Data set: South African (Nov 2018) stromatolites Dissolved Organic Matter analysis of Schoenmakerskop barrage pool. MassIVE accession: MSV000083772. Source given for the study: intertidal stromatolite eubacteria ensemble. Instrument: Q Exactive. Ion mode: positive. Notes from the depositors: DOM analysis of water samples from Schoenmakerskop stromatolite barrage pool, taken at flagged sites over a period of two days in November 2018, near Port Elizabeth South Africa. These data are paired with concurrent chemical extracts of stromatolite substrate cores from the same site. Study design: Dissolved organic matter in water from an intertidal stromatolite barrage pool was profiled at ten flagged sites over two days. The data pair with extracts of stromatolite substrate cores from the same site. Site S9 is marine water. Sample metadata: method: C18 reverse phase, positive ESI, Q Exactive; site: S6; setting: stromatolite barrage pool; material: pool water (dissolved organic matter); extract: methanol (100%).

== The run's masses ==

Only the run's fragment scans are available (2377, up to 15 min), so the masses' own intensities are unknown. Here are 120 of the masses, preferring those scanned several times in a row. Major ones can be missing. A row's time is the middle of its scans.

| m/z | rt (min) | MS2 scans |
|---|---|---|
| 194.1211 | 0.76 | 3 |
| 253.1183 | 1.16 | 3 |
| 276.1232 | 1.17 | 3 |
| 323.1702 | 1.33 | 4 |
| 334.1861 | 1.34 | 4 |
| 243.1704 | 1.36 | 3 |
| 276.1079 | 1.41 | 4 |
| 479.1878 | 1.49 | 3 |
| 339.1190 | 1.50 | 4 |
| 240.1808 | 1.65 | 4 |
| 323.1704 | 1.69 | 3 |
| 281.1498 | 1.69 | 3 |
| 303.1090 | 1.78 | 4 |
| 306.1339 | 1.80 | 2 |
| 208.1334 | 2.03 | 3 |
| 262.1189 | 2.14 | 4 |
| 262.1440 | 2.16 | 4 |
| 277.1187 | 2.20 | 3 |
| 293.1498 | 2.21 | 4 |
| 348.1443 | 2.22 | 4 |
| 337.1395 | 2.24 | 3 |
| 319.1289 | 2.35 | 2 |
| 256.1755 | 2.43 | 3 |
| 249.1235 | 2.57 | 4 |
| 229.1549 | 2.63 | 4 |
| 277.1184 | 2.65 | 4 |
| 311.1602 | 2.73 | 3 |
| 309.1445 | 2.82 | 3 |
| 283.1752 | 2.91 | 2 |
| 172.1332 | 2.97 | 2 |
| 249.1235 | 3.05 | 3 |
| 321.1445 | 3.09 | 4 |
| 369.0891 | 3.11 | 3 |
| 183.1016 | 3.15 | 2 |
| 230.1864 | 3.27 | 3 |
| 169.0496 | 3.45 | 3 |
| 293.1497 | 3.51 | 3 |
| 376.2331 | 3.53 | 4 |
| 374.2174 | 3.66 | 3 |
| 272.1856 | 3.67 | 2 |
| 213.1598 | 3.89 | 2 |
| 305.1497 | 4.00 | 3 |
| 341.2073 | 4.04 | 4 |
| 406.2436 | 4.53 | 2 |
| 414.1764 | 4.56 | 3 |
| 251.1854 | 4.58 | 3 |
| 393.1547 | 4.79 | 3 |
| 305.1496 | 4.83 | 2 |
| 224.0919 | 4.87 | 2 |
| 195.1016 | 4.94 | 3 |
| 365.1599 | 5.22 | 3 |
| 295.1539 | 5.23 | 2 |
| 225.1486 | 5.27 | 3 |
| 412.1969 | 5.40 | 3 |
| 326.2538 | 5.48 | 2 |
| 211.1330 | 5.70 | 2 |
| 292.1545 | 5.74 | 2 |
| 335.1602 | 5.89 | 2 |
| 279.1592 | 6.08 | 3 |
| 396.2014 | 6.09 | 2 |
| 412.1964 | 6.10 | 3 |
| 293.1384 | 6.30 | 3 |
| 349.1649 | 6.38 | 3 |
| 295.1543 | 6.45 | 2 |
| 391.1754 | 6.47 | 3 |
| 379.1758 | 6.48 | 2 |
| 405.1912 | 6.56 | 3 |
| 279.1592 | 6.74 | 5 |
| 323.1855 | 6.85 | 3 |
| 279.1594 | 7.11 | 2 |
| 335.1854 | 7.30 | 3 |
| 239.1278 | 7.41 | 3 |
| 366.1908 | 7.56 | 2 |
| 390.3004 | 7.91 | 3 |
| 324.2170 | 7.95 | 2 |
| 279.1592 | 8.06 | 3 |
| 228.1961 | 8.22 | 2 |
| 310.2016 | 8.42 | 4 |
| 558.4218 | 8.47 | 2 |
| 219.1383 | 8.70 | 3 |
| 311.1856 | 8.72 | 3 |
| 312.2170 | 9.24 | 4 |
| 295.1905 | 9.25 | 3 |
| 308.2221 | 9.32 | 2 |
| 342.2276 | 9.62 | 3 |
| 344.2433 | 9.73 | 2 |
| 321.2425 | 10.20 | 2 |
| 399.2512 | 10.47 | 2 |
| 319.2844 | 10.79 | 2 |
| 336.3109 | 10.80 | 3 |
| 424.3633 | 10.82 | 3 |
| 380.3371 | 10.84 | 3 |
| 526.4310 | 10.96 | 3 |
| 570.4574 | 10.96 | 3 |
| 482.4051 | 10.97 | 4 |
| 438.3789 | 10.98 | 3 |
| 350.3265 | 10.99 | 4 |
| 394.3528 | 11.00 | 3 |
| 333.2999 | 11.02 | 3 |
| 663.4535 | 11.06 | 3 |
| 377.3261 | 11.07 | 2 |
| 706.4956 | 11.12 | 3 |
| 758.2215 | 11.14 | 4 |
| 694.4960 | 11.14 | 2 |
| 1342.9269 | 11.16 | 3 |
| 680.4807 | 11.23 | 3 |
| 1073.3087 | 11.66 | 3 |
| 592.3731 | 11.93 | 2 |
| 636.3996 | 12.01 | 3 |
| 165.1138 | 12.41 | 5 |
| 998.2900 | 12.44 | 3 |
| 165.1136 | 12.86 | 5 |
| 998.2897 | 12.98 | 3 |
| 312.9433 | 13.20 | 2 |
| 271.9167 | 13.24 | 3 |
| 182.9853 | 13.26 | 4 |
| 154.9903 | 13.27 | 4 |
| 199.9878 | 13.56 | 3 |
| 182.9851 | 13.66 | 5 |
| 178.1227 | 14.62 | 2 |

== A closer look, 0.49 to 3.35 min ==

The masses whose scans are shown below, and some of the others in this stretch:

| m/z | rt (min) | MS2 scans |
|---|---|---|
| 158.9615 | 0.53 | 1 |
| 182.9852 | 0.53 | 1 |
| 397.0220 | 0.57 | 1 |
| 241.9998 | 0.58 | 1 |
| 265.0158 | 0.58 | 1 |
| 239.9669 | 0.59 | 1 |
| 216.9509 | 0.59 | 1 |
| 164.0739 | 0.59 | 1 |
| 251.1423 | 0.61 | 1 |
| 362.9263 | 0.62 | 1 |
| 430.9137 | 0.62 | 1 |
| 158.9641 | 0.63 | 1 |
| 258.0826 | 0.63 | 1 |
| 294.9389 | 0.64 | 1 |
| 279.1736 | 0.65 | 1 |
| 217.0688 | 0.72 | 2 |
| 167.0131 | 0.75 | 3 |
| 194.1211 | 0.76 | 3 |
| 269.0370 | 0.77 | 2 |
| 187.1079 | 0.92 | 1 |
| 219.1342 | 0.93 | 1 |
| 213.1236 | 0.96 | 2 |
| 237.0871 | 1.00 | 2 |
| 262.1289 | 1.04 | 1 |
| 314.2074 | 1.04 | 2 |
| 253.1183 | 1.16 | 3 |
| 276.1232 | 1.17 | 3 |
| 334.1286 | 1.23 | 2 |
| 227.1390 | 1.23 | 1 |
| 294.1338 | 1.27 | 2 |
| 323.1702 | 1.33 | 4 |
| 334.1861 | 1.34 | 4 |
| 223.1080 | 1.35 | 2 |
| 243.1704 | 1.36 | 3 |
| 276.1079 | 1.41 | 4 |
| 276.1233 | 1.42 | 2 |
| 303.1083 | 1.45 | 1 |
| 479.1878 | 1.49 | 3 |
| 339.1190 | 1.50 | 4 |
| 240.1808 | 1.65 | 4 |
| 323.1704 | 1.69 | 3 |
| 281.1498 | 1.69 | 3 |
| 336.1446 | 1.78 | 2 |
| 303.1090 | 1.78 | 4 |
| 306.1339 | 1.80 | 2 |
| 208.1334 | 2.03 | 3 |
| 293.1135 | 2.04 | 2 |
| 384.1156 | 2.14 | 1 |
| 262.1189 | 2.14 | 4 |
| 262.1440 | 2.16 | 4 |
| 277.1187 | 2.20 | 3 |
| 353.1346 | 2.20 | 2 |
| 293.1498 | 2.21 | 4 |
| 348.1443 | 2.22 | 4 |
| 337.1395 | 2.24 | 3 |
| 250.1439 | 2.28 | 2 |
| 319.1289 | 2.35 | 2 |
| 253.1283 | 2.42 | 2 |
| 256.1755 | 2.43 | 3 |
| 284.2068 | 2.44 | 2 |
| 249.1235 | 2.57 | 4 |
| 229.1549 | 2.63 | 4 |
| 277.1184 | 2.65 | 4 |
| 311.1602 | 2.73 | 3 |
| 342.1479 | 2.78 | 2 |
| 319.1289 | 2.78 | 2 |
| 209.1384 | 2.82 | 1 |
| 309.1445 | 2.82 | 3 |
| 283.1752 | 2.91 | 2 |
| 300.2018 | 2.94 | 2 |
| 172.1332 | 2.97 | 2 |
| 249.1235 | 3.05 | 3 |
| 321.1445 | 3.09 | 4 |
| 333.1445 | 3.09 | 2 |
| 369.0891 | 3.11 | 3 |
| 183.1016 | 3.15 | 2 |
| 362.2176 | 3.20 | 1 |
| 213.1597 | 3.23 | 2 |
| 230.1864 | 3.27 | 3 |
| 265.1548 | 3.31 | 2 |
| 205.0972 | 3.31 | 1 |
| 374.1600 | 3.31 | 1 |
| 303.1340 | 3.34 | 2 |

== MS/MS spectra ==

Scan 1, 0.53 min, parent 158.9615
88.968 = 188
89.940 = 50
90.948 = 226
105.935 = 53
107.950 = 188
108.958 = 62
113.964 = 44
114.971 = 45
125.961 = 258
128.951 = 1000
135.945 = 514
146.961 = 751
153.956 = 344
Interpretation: Reads as salt cluster ion.

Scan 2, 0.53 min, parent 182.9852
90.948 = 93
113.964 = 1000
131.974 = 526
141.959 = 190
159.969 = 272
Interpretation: Reads as inorganic or metal-containing ion. This scan alone may not settle the call.

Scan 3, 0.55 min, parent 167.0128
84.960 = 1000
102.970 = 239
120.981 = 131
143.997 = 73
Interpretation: Reads as inorganic or metal-containing ion.

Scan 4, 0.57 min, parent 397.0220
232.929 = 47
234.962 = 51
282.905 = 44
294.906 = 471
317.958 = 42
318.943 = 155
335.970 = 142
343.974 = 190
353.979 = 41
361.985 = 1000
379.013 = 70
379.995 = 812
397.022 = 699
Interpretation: Losses from the precursor: NH3 to 379.995, H2O + NH3 to 361.985. Tentative formulas, best first: C10H14N4O9PS+, score 0.16.

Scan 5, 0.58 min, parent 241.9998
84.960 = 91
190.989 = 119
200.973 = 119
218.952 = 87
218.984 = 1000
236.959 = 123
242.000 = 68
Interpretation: Reads as inorganic or metal-containing ion.

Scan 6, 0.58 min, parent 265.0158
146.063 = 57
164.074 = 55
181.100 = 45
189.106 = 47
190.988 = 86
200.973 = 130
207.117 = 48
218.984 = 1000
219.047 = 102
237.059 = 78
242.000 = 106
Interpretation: Reads as metal adduct ion.

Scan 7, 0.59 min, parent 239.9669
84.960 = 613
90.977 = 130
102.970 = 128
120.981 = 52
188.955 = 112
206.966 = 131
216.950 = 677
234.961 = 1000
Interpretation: Reads as inorganic or metal-containing ion.

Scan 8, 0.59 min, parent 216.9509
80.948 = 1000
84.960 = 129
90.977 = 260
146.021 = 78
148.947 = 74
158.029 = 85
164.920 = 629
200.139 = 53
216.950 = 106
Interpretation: Reads as inorganic or metal-containing ion.

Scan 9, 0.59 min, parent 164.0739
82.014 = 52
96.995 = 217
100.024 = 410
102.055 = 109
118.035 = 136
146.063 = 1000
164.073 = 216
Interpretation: [M]+ of C6H14NO2S, probably S-methylmethionine, C[S+](C)CCC(N)C(=O)O. Class: Carboxylic acids and derivatives. This scan alone may not settle the call.
Chance of each structure for C6H14NO2S [M]+: S-methylmethionine, C[S+](C)CCC(N)C(=O)O, p=75% | none of these, p=25%
Annotated peaks: 102.055 = C4H8NO2+ (*CCC(N)C(=O)O) | 146.063 = C6H12NOS+ (loss of H2O) | 164.073 = C6H14NO2S+ precursor

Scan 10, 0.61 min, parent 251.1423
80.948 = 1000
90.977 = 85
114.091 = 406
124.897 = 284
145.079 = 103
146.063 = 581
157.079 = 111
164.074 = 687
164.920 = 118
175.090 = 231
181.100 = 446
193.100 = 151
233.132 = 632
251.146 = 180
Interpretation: Losses from the precursor: H2O to 233.132. By mass alone: 114.091 C6H12NO+.

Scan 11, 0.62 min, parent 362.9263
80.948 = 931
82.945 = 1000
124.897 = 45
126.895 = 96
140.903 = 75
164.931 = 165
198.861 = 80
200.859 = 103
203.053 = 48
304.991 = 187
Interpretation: Reads as salt cluster ion.

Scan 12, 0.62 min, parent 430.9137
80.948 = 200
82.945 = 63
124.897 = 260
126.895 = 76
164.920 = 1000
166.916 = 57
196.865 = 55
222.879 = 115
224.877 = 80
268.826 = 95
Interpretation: Reads as salt cluster ion.

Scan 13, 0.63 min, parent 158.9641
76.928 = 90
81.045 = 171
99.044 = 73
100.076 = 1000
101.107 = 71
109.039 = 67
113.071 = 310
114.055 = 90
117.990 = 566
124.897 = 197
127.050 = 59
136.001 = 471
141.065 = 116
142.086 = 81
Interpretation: Reads as salt cluster ion. This scan alone may not settle the call.

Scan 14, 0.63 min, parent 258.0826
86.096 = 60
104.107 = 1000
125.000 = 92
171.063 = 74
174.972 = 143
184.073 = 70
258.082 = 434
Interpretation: No confident match or formula.

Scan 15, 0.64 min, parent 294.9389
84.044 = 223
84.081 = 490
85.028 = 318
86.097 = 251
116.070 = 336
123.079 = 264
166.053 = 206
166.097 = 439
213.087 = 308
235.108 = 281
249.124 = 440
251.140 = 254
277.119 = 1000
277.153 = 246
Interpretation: Reads as salt cluster ion. This scan alone may not settle the call.

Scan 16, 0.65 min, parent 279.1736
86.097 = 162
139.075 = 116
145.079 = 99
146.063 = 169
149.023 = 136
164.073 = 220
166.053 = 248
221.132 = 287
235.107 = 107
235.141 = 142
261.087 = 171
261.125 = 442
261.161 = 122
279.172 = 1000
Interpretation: Tentative composition C12H27N2O3S+. This scan alone may not settle the call.
Annotated peaks: 86.097 = C5H12N+ (loss of C7H15NO3S) | 139.075 = C8H11O2+ | 145.079 = C6H13N2S+ (loss of C6H14O3) | 146.063 = C6H12NOS+ (loss of C6H15NO2) | 164.073 = C6H14NO2S+ (loss of C6H13NO) | 166.053 = C5H12NO3S+ (loss of C7H15N) | 221.132 = C9H21N2O2S+ (loss of C3H6O) | 279.172 = C12H27N2O3S+ precursor

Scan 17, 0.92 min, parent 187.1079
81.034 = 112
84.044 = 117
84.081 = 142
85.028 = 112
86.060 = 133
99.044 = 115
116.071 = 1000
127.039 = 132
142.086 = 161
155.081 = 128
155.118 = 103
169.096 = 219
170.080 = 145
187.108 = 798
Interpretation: Ion C8H15N2O3+, likely [M+H]+ of C8H14N2O3; structure open.
Chance of each structure for C8H14N2O3 [M+H]+: Alanyl-proline, CC(N)C(=O)N1CCCC1C(=O)O, p=42% | none of these, p=58%
Annotated peaks: 81.034 = C5H5O+ (loss of C3H10N2O2) | 84.044 = C4H6NO+ (loss of C4H9NO2) | 84.081 = C5H10N+ (loss of C3H5NO3) | 85.028 = C4H5O2+ (loss of C4H10N2O) | 86.060 = C4H8NO+ (loss of C4H7NO2) | 99.044 = C5H7O2+ (loss of C3H8N2O) | 116.071 = C5H10NO2+ (loss of C3H5NO) | 127.039 = C6H7O3+ (loss of C2H8N2) | 142.086 = C7H12NO2+ (loss of CH3NO) | 155.081 = C7H11N2O2+ (loss of CH4O) | 169.096 = C8H13N2O2+ (loss of H2O) | 170.080 = C8H12NO3+ (loss of NH3) | 187.108 = C8H15N2O3+ precursor

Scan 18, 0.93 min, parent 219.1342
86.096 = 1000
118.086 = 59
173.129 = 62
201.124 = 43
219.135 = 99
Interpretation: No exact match. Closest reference: gamma-Glutamyl-2-aminobutyric acid, CCC(NC(=O)CCC(N)C(=O)O)C(=O)O ([M+H]+ 233.1132), shifted by -13.9793 (+H2 -O). That gives C9H18N2O4 ([M+H]+). The scaffold is a hypothesis.
Annotated peaks: 86.096 = C5H12N+ (loss of C4H7NO4) | 118.086 = C5H12NO2+ (loss of C4H7NO2) | 173.129 = C8H17N2O2+ (loss of CH2O2) | 219.135 = C9H19N2O4+ precursor

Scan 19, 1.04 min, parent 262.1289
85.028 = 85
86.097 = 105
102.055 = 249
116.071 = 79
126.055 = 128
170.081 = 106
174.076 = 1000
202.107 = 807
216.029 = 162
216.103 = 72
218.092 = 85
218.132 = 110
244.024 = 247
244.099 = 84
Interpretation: Ion C11H20NO6+, likely [M+H]+ of C11H19NO6; structure open. Class: Carboxylic acids and derivatives.
Annotated peaks: 85.028 = C4H5O2+ (loss of C7H15NO4) | 86.097 = C5H12N+ (loss of C6H8O6) | 102.055 = C4H8NO2+ (loss of C7H12O4) | 116.071 = C5H10NO2+ (loss of C6H10O4) | 126.055 = C6H8NO2+ (loss of C5H12O4) | 170.081 = C8H12NO3+ (loss of C3H8O3) | 174.076 = C7H12NO4+ (loss of C4H8O2) | 202.107 = C9H16NO4+ (loss of C2H4O2)

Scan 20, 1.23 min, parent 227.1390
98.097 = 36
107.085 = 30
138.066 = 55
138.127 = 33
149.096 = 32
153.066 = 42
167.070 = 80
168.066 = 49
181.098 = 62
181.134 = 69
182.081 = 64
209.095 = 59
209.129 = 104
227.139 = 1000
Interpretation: Ion C11H19N2O3+, likely [M+H]+ of C11H18N2O3; structure open.
Annotated peaks: 98.097 = C6H12N+ (loss of C5H7NO3) | 107.085 = C8H11+ (loss of C3H8N2O3) | 138.127 = C9H16N+ (loss of C2H3NO3) | 149.096 = C10H13O+ (loss of CH6N2O2) | 153.066 = C7H9N2O2+ (loss of C4H10O) | 167.070 = C9H11O3+ (loss of C2H8N2) | 168.066 = C8H10NO3+ (loss of C3H9N) | 181.134 = C10H17N2O+ (loss of CH2O2) | 182.081 = C9H12NO3+ (loss of C2H7N) | 209.129 = C11H17N2O2+ (loss of H2O) | 227.139 = C11H19N2O3+ precursor

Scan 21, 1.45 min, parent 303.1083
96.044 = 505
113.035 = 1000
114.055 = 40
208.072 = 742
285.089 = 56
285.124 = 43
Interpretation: By mass alone: 113.035 C4H5N2O2+, 96.044 C5H6NO+.

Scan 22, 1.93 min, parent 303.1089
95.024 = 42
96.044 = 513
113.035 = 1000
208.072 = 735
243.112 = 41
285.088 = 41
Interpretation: Level 4: C14H14N4O4 | [M+H]+.
Annotated peaks: 95.024 = C4H3N2O+ | 96.044 = C5H6NO+ | 113.035 = C4H5N2O2+ (loss of C10H10N2O2) | 208.072 = C9H10N3O3+ (loss of C5H5NO)

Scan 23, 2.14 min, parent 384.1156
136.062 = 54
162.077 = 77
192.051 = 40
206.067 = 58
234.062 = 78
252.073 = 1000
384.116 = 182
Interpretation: Formula C14H17N5O8, ion [M+H]+. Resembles S-N6-succinyladenosine (O=C(O)CC(Nc1ncnc2c1ncn2C1OC(CO)C(O)C1O)C(=O)O) but not peak for peak; possibly an isomer. (Nucleosides, nucleotides, and analogues > Purine nucleosides).
Annotated peaks: 136.062 = C5H6N5+ | 162.077 = C7H8N5+ | 206.067 = C8H8N5O2+ (loss of C6H10O6) | 252.073 = C9H10N5O4+ (loss of C5H8O4) | 384.116 = C14H18N5O8+ precursor

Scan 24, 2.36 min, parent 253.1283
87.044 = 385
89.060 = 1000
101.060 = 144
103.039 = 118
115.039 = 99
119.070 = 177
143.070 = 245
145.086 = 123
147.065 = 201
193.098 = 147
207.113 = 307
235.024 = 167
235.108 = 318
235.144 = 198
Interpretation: Ion formula C10H21O7+; adduct and structure open.
Annotated peaks: 87.044 = C4H7O2+ (loss of C6H14O5) | 89.060 = C4H9O2+ (loss of C6H12O5) | 101.060 = C5H9O2+ (loss of C5H12O5) | 103.039 = C4H7O3+ (loss of C6H14O4) | 115.039 = C5H7O3+ | 119.070 = C5H11O3+ (loss of C5H10O4) | 143.070 = C7H11O3+ | 145.086 = C7H13O3+ (loss of C3H8O4) | 147.065 = C6H11O4+ (loss of C4H10O3)

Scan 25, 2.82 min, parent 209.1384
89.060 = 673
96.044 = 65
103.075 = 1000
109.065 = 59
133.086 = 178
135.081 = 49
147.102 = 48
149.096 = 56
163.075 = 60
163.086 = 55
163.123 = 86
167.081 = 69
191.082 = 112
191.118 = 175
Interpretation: Ion C9H21O5+, likely [M+H]+ of C9H20O5; structure open.
Chance of each structure for C9H20O5 [M+H]+: COCCOCCOCCOCCO, p=44% | none of these, p=56%
Annotated peaks: 89.060 = C4H9O2+ (loss of C5H12O3) | 103.075 = C5H11O2+ (loss of C4H10O3) | 109.065 = C7H9O+ | 147.102 = C7H15O3+ (loss of C2H6O2)

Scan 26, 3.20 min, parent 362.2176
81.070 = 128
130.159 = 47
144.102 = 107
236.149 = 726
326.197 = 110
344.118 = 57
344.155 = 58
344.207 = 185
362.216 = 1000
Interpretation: Formula only (level 4): C17H31NO7, [M+H]+.
Annotated peaks: 81.070 = C6H9+ | 130.159 = C8H20N+ | 144.102 = C7H14NO2+ | 236.149 = C10H22NO5+ (loss of C7H10O2) | 326.197 = C17H28NO5+ (loss of 2 H2O) | 344.207 = C17H30NO6+ (loss of H2O) | 362.216 = C17H32NO7+ precursor

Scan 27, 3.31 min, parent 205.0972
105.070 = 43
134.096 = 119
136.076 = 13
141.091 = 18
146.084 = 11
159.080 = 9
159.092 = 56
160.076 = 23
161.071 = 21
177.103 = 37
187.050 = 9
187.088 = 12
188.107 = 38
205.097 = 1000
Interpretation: Ion formula C11H13N2O2+; adduct and structure open.
Annotated peaks: 105.070 = C8H9+ (loss of C3H4N2O2) | 134.096 = C9H12N+ (loss of C2HNO2) | 136.076 = C8H10NO+ (loss of C3H3NO) | 159.092 = C10H11N2+ (loss of CH2O2) | 160.076 = C10H10NO+ (loss of CH3NO) | 161.071 = C9H9N2O+ (loss of C2H4O) | 177.103 = C10H13N2O+ (loss of CO) | 205.097 = C11H13N2O2+ precursor

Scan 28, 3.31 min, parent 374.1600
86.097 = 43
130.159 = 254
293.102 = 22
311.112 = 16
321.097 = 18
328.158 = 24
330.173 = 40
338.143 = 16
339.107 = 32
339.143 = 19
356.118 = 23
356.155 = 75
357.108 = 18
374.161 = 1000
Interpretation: Tentative composition C20H24NO6+. This ion alone may not settle the call.

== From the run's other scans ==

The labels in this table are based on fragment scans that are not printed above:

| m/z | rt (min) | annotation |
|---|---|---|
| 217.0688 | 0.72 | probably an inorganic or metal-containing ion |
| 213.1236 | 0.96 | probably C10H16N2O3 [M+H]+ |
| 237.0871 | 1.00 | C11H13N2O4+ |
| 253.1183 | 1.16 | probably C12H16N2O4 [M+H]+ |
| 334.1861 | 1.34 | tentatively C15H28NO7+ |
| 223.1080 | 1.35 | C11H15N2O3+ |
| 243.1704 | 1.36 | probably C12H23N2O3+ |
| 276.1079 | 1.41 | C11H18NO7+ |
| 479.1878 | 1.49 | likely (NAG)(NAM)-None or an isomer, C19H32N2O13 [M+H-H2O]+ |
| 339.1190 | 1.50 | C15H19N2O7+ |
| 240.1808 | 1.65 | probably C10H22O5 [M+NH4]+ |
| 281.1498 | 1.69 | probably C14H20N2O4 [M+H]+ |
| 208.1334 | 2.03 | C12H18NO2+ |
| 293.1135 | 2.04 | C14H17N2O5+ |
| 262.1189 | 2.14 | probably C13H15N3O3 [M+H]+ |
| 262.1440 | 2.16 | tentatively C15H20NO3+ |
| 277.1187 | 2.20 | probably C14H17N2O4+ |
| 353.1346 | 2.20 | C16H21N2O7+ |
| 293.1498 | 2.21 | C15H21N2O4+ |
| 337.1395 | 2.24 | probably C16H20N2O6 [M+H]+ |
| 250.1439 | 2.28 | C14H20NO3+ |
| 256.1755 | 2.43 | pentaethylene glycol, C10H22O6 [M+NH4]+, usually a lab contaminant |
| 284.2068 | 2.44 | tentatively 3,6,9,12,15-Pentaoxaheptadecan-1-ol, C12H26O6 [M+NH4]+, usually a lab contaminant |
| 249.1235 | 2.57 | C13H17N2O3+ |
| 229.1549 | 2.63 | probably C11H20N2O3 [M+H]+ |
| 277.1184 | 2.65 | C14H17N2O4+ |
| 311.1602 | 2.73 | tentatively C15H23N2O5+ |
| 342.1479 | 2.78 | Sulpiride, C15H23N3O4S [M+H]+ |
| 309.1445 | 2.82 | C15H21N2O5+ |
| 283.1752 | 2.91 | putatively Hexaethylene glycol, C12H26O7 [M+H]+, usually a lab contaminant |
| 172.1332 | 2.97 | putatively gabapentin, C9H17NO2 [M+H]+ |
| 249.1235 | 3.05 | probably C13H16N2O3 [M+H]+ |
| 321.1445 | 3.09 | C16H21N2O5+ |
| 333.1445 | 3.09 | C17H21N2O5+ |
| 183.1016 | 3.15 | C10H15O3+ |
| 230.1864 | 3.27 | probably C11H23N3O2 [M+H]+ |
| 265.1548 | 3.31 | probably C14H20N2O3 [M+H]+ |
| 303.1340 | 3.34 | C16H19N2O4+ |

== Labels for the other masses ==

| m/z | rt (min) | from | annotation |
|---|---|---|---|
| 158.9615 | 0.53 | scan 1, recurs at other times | probably a salt cluster ion (perhaps background, or a peak's tail) |
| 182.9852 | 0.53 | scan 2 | probably an inorganic or metal-containing ion |
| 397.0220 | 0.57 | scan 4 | unassigned |
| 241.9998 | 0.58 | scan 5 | probably an inorganic or metal-containing ion |
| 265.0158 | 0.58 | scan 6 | probably a metal adduct ion |
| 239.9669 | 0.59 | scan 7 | probably an inorganic or metal-containing ion |
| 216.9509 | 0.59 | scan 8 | probably an inorganic or metal-containing ion |
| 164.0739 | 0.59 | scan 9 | likely S-methylmethionine, C6H14NO2S [M]+ |
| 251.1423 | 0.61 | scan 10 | unassigned |
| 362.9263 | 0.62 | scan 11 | probably a salt cluster ion |
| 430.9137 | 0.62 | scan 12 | probably a salt cluster ion |
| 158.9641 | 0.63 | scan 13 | probably a salt cluster ion |
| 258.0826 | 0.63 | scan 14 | unassigned |
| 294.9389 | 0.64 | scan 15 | probably a salt cluster ion |
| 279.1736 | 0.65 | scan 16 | tentatively C12H27N2O3S+ |
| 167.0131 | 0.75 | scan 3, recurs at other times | probably an inorganic or metal-containing ion (perhaps background, or a peak's tail) |
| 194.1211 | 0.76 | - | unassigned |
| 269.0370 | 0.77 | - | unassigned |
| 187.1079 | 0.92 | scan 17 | probably C8H14N2O3 [M+H]+ |
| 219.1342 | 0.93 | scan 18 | probably C9H18N2O4 [M+H]+ |
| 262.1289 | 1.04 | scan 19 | probably C11H19NO6 [M+H]+ |
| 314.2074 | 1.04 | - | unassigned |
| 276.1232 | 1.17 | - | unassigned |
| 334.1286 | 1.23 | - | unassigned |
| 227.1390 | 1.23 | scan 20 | probably C11H18N2O3 [M+H]+ |
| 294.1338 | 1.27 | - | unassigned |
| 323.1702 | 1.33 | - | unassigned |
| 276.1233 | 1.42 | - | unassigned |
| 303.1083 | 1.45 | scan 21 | unassigned |
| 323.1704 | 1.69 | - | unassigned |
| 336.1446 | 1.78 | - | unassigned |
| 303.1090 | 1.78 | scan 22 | probably C14H14N4O4 [M+H]+ |
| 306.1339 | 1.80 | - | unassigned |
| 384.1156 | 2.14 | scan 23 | tentatively S-N6-succinyladenosine or an isomer, C14H17N5O8 [M+H]+ |
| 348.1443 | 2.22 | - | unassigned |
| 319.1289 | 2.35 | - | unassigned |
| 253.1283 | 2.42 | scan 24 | C10H21O7+ |
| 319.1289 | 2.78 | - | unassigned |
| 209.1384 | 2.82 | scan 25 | probably C9H20O5 [M+H]+ |
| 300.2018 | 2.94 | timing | probably [M+NH4]+ of the molecule that gives 283.1752 (putatively Hexaethylene glycol), usually a lab contaminant |
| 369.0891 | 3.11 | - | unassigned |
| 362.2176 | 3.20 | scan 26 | probably C17H31NO7 [M+H]+ |
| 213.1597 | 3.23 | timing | probably [M+H-NH3]+ of the molecule that gives 230.1864 (C11H23N3O2) |
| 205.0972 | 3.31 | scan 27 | C11H13N2O2+ |
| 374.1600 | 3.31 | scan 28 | tentatively C20H24NO6+ |

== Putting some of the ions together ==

- At 2.91 min, 2 masses probably come from one molecule, putatively Hexaethylene glycol (C12H26O7), usually a lab contaminant: 283.1752 [M+H]+ and 300.2018 [M+NH4]+.
- At 3.27 min, 2 masses probably come from one molecule, C11H23N3O2: 230.1864 [M+H]+ and 213.1597 [M+H-NH3]+.